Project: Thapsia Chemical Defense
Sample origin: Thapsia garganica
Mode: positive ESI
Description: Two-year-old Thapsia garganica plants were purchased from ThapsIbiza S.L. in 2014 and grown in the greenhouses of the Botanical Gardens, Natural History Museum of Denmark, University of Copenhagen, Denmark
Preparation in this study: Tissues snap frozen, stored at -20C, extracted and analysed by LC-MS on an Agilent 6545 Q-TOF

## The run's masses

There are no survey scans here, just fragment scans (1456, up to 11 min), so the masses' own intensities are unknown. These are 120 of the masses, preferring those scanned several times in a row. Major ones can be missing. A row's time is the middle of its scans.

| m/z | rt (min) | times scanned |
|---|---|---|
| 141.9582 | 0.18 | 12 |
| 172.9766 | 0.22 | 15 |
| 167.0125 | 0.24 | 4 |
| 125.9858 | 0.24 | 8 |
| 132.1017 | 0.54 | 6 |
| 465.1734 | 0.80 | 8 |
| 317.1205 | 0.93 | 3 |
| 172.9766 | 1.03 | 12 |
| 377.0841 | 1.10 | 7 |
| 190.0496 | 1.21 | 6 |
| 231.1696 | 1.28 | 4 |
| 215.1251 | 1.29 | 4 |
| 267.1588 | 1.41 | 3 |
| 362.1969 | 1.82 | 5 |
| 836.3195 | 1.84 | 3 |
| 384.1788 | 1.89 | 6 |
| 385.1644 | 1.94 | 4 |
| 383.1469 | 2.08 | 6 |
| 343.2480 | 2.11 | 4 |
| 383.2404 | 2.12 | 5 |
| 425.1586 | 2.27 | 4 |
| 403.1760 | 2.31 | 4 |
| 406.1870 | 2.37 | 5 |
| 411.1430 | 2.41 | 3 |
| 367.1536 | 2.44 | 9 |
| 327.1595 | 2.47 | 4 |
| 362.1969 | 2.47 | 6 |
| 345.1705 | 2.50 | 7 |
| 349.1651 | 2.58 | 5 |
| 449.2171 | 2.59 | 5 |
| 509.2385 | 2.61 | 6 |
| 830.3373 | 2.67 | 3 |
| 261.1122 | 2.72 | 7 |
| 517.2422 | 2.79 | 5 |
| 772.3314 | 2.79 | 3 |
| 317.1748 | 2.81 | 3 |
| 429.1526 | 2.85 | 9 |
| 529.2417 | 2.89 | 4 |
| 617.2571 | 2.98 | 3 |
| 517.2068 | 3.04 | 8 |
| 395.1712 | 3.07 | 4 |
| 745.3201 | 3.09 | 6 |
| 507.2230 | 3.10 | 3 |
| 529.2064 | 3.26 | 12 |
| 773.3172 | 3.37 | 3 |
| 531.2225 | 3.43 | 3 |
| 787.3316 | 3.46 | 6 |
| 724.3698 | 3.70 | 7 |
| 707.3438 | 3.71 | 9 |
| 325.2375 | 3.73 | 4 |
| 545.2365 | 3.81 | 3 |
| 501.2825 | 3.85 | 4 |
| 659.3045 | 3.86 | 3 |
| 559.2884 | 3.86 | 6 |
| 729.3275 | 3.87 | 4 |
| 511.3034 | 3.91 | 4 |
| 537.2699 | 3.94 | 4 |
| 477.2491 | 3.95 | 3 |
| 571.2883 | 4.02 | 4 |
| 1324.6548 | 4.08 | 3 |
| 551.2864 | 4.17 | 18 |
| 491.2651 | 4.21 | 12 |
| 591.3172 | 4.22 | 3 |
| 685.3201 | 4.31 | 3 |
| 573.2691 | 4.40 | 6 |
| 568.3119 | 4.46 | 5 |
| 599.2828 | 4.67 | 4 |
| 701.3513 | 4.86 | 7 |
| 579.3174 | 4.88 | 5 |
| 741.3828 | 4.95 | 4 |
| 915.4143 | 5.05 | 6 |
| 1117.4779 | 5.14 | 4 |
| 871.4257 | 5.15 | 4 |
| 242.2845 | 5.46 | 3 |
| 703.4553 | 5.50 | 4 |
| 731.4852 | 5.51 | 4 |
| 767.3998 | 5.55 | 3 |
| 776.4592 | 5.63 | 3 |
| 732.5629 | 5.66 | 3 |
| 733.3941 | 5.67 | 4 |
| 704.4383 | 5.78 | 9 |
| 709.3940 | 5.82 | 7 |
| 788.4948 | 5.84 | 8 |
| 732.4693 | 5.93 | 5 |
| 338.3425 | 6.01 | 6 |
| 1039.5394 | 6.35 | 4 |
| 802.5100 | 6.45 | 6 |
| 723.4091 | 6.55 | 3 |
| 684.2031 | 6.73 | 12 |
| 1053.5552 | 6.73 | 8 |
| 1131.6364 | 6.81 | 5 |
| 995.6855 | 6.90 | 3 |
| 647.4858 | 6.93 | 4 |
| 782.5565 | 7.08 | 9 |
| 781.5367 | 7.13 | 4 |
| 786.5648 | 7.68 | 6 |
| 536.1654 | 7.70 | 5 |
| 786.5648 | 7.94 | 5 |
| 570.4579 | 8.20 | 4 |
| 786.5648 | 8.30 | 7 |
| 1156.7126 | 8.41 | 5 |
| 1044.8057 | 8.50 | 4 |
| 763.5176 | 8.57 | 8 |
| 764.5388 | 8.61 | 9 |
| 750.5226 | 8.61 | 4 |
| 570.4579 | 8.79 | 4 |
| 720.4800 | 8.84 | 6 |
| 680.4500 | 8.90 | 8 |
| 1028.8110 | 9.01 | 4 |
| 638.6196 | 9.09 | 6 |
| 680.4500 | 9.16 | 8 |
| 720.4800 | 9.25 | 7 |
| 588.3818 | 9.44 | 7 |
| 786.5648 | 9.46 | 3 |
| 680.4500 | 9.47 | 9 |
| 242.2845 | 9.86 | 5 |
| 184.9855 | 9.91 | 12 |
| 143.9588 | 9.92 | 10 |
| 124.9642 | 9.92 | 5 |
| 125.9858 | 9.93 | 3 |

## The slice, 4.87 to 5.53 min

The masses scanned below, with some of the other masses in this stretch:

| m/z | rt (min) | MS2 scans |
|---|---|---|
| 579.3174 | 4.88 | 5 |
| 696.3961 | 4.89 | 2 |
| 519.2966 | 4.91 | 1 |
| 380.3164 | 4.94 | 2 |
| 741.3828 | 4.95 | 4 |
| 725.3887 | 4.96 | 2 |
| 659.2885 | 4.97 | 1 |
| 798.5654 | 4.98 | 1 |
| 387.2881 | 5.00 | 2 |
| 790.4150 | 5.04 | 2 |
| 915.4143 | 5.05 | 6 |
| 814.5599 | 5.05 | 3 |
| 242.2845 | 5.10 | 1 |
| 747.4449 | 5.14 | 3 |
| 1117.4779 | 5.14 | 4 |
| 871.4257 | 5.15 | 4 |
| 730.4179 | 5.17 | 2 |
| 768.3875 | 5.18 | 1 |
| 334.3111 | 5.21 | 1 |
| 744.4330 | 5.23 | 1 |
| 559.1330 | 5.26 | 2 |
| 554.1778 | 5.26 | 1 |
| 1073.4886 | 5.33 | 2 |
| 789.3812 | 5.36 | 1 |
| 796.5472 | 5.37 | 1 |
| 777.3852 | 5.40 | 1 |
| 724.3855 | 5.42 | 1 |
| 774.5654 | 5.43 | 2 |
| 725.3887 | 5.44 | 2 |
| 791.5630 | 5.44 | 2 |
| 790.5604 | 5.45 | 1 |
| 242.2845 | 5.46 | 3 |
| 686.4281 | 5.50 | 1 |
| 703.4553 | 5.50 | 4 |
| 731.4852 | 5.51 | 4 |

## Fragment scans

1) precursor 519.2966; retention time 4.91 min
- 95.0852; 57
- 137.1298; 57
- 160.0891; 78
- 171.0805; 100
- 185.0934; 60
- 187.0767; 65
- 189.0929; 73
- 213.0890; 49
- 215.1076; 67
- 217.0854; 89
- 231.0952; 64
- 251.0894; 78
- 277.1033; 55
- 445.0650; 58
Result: Best ion formula, uncertain: C29H43O8+.

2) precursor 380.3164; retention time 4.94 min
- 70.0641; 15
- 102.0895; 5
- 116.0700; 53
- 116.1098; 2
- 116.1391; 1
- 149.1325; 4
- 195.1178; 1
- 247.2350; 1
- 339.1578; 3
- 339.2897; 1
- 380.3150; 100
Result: A weak lead: FA 18:1 amide of proline, C23H41NO3, [M+H]+.
Peak assignments:
70.0641: C4H8N+
116.0700: C5H10NO2+
149.1325: C11H17+
380.3150: C23H42NO3+ (precursor)

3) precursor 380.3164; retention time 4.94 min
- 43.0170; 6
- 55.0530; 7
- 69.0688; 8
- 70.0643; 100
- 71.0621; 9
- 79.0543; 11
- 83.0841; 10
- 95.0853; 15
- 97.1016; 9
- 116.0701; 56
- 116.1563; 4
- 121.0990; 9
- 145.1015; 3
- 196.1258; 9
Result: A weak lead: FA 18:2 amide of valine, C23H41NO3, [M+H]+.
Peak assignments:
43.0170: C2H3O+
55.0530: C4H7+
69.0688: C5H9+
70.0643: C4H8N+
79.0543: C6H7+
83.0841: C6H11+
95.0853: C7H11+
97.1016: C7H13+
116.0701: C5H10NO2+

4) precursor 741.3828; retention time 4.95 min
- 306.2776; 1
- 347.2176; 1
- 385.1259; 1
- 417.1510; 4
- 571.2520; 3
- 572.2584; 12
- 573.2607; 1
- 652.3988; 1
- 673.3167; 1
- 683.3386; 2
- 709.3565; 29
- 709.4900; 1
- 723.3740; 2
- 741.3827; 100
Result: Losses from the precursor: CH4O to 709.3565. Ranked ion formulas (unconfirmed): C33H63N2O12P2+, score 0.14. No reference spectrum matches.

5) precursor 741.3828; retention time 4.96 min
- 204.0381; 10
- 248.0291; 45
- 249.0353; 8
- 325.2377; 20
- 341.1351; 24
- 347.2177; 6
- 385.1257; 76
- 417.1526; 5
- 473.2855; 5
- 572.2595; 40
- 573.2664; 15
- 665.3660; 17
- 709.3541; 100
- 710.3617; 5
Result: Best ion formula, uncertain: C39H58NaO12+.
Peak assignments:
204.0381: C9H9NaO4+•
325.2377: C19H33O4+
347.2177: C19H32NaO4+
709.3541: C38H54NaO11+ (loss of CH4O)

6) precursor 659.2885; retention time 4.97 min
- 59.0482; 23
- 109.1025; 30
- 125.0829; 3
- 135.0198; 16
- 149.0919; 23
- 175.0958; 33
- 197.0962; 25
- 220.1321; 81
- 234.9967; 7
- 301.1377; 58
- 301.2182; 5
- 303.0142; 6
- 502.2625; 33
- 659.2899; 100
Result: Best ion formula, uncertain: C33H50NaO8P2+. This ion alone may not settle the call.

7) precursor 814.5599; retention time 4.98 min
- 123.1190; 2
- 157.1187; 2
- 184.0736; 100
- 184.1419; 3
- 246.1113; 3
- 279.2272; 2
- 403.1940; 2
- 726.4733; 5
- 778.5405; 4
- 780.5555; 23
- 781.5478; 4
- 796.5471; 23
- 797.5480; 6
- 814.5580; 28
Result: Best ion formula, uncertain: C44H81NO10P+.
Peak assignments:
184.0736: C5H15NO4P+
726.4733: C39H69NO9P+ (loss of C5H12O)
796.5471: C44H79NO9P+ (loss of H2O)
814.5580: C44H81NO10P+ (precursor)

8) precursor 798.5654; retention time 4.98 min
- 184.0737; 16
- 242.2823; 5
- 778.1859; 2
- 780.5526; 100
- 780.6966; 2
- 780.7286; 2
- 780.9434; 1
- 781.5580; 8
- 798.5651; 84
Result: C44H81NO9P+; most likely C44H80NO9P as [M+H]+. No structure assigned. This scan alone may not settle the call.
Peak assignments:
242.2823: C16H36N+
780.5526: C44H79NO8P+ (loss of H2O)
798.5651: C44H81NO9P+ (precursor)

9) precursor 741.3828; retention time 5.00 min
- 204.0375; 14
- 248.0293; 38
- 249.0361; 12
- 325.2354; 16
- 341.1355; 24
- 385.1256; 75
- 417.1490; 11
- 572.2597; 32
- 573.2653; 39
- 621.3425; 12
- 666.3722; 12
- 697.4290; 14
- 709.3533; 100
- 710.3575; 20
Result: Best ion formula, uncertain: C39H58NaO12+.
Peak assignments:
204.0375: C9H9NaO4+•
249.0361: C10H10NaO6+
417.1490: C20H26NaO8+
621.3425: C37H49O8+
709.3533: C38H54NaO11+ (loss of CH4O)

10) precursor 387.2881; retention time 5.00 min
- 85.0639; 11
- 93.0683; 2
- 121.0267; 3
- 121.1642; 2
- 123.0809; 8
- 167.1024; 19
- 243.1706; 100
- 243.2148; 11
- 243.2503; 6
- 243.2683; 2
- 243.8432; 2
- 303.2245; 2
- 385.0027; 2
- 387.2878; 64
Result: Best ion formula, uncertain: C23H40NaO3+.
Peak assignments:
85.0639: C5H9O+
123.0809: C8H11O+
167.1024: C8H16NaO2+
243.1706: C15H24NaO+
387.2878: C23H40NaO3+ (precursor)

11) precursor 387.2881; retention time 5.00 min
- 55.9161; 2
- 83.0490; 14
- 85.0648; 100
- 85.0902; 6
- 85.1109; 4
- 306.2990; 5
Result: Ranked ion formulas (unconfirmed): C25H39O3+, score 0.35. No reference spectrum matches.

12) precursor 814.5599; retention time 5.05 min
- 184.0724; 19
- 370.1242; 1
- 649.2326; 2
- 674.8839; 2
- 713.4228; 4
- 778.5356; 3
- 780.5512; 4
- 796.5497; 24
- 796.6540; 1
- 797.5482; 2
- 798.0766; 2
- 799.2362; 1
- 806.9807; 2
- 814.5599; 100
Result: Best ion formula, uncertain: C44H81NO10P+. Class: Glycerophospholipids.
Peak assignments:
184.0724: C5H15NO4P+
778.5356: C44H77NO8P+ (loss of 2 H2O)
796.5497: C44H79NO9P+ (loss of H2O)
814.5599: C44H81NO10P+ (precursor)

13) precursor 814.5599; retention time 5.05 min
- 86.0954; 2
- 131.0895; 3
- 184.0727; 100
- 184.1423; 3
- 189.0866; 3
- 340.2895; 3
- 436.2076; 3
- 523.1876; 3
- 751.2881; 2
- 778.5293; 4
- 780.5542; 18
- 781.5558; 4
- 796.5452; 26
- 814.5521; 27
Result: Best ion formula, uncertain: C44H81NO10P+.
Peak assignments:
184.0727: C5H15NO4P+
796.5452: C44H79NO9P+ (loss of H2O)
814.5521: C44H81NO10P+ (precursor)

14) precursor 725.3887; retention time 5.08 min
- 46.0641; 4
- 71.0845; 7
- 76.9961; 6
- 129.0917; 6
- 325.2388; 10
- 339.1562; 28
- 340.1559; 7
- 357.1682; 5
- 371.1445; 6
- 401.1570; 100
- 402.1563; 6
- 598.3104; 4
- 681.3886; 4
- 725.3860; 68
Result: Small ions: 129.0917 C7H13O2+, 71.0845 C5H11+. No formula scored well. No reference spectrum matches.

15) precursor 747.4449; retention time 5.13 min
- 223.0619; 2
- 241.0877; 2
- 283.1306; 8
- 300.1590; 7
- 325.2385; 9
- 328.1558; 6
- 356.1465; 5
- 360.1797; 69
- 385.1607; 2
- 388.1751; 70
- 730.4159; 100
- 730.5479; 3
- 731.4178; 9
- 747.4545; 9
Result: Losses from the precursor: NH3 to 730.4159. Ranked ion formulas (unconfirmed): C46H59N4O5+, score 0.15; C40H63N2O11+, score 0.11. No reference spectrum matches.

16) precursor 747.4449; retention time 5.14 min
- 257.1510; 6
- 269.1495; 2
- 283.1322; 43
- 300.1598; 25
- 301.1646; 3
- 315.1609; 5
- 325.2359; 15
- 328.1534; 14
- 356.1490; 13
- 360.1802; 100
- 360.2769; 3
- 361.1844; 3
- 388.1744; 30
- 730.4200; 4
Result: Ranked ion formulas (unconfirmed): C40H63N2O11+, score 0.08. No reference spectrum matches.

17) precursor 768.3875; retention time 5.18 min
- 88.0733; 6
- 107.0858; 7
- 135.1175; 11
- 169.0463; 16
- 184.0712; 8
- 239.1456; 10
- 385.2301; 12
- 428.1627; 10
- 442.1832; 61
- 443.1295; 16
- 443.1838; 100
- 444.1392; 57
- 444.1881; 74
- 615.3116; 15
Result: Small ions: 135.1175 C10H15+, 107.0858 C8H11+. No formula scored well. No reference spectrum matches.

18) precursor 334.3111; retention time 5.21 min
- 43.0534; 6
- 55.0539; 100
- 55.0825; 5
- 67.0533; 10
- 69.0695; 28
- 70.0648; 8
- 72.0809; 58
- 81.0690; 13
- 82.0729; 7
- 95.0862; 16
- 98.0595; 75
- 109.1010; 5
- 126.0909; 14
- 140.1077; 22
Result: Ion formula C22H40NO+; adduct and structure open. Class: Pyrrolidines.
Peak assignments:
43.0534: C3H7+
55.0539: C4H7+
67.0533: C5H7+
69.0695: C5H9+
70.0648: C4H8N+
72.0809: C4H10N+
81.0690: C6H9+
95.0862: C7H11+
98.0595: C5H8NO+
109.1010: C8H13+
126.0909: C7H12NO+
140.1077: C8H14NO+

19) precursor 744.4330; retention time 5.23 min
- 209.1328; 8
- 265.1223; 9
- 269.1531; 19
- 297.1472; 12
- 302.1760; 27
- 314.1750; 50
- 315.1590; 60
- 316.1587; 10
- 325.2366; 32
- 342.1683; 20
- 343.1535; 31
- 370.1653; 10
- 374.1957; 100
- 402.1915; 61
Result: Ranked ion formulas (unconfirmed): C41H62NO11+, score 0.20. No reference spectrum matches.

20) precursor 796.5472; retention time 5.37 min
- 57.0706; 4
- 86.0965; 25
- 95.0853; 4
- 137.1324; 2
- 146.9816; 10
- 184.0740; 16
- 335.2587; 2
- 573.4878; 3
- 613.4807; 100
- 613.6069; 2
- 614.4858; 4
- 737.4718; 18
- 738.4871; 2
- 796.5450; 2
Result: Probably PC 34:2;O, C42H80NO9P, as [M+Na]+.
Peak assignments:
86.0965: C5H12N+
95.0853: C7H11+
146.9816: C2H5NaO4P+
737.4718: C39H71NaO9P+ (loss of C3H9N)
796.5450: C42H80NNaO9P+ (precursor)

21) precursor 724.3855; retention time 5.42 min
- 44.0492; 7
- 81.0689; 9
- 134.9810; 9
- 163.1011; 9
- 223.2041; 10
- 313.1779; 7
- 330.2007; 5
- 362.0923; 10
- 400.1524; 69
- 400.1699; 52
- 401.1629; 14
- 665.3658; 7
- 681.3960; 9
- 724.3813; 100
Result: Small ions: 44.0492 C2H6N+. No formula scored well. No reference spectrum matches.

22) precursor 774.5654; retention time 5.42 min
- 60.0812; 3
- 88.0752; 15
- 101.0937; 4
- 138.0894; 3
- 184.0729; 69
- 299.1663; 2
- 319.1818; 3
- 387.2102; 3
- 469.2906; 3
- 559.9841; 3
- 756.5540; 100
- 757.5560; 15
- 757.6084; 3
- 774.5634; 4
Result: Appears at about the same time as scan 20, and the two masses fit one molecule, C42H80NO9P, as [M+Na]+ there and [M+H]+ here. That would make the ion C42H81NO9P+.
Peak assignments:
88.0752: C4H10NO+
184.0729: C5H15NO4P+
756.5540: C42H79NO8P+ (loss of H2O)
774.5634: C42H81NO9P+ (precursor)

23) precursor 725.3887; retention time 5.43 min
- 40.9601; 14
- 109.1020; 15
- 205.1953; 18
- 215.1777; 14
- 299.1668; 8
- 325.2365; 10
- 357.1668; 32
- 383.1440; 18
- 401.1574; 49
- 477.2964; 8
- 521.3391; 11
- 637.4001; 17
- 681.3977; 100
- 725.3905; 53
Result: Losses from the precursor: CO2 to 681.3977. No formula scored well. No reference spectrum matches.

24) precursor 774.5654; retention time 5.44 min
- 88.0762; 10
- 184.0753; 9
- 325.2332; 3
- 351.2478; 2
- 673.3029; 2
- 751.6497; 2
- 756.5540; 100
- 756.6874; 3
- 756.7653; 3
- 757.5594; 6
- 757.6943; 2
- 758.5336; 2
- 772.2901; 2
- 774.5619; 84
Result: Comes out with scan 20, and the two masses fit one molecule, C42H80NO9P, as [M+Na]+ there and [M+H]+ here. So this ion is probably C42H81NO9P+.
Peak assignments:
88.0762: C4H10NO+
184.0753: C12H10NO+
756.5540: C42H79NO8P+ (loss of H2O)
774.5619: C42H81NO9P+ (precursor)

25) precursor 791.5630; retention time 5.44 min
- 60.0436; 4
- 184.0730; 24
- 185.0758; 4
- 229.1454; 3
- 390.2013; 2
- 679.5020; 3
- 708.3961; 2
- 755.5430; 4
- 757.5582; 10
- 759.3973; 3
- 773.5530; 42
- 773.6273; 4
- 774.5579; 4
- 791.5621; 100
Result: Best ion formula, uncertain: C42H81NO10P+. What was isolated is the M+1 isotope of that ion.

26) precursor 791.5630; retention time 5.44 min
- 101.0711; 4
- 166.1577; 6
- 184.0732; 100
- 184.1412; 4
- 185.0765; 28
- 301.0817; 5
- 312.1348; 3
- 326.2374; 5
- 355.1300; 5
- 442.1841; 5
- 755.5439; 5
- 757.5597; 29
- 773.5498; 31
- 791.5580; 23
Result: A weak lead: PC 34:2;O2, C42H80NO10P, [M+H]+. What was isolated is the M+1 isotope of that ion.

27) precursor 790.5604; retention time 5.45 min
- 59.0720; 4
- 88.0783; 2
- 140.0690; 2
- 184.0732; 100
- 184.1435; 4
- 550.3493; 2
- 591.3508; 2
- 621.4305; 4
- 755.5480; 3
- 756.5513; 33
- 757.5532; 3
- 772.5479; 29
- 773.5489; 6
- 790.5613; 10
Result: Best ion formula, uncertain: C42H81NO10P+.
Peak assignments:
184.0732: C5H15NO4P+
772.5479: C42H79NO9P+ (loss of H2O)
790.5613: C42H81NO10P+ (precursor)

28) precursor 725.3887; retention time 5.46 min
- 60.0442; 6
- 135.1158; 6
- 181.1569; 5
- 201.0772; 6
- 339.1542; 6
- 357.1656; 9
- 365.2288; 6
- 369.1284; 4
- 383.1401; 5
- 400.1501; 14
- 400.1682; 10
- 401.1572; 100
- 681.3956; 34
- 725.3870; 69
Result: Losses from the precursor: CO2 to 681.3956. Small ions: 135.1158 C10H15+, 60.0442 C2H6NO+. No formula scored well. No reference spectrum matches.

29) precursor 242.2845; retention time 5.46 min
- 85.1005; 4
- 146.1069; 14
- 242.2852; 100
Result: Ion formula C16H36N+; adduct and structure open. This scan alone may not settle the call.

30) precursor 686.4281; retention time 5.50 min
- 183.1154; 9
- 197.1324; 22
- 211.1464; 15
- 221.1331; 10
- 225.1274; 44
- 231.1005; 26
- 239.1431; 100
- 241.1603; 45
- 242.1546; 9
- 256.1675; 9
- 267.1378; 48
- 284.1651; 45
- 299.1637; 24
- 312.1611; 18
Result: No formula scored well. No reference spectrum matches.

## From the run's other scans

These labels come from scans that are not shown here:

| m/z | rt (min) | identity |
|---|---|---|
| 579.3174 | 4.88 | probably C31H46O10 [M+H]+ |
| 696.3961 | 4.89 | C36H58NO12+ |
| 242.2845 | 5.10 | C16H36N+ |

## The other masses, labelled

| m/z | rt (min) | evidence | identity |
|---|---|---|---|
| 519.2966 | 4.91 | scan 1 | tentatively C29H43O8+ |
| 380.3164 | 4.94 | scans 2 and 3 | tentatively FA 18:1 amide of proline, C23H41NO3 [M+H]+ |
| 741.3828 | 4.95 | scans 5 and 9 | tentatively C39H58NaO12+ |
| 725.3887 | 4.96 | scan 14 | not assigned |
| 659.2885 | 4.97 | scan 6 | tentatively C33H50NaO8P2+ |
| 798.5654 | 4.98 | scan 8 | probably C44H80NO9P [M+H]+ |
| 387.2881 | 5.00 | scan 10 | tentatively C23H40NaO3+ |
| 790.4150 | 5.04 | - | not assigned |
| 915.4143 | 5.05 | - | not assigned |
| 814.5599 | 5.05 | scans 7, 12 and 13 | tentatively C44H81NO10P+ |
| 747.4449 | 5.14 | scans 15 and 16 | not assigned |
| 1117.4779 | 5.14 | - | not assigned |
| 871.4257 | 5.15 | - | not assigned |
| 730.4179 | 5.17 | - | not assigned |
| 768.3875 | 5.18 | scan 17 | not assigned |
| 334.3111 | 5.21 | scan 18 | C22H40NO+ |
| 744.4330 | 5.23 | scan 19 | not assigned |
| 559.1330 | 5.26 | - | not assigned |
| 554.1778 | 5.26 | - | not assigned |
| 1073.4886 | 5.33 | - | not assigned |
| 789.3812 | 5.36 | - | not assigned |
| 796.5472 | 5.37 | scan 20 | likely PC 34:2;O, C42H80NO9P [M+Na]+ |
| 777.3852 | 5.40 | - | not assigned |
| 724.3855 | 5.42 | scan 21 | not assigned |
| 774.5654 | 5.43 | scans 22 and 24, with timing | probably [M+H]+ of the molecule that gives 796.5472 (likely PC 34:2;O) |
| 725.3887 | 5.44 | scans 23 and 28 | not assigned |
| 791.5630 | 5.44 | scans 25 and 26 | perhaps an isotope peak of C42H81NO10P+ |
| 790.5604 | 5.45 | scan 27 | tentatively C42H81NO10P+ |
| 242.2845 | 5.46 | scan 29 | probably C16H36N+ |
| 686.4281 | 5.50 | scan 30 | not assigned |
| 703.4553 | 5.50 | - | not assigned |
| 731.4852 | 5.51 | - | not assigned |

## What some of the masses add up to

- At 5.37 min, 2 masses probably come from one molecule, likely PC 34:2;O (C42H80NO9P): 796.5472 [M+Na]+ and 774.5654 [M+H]+.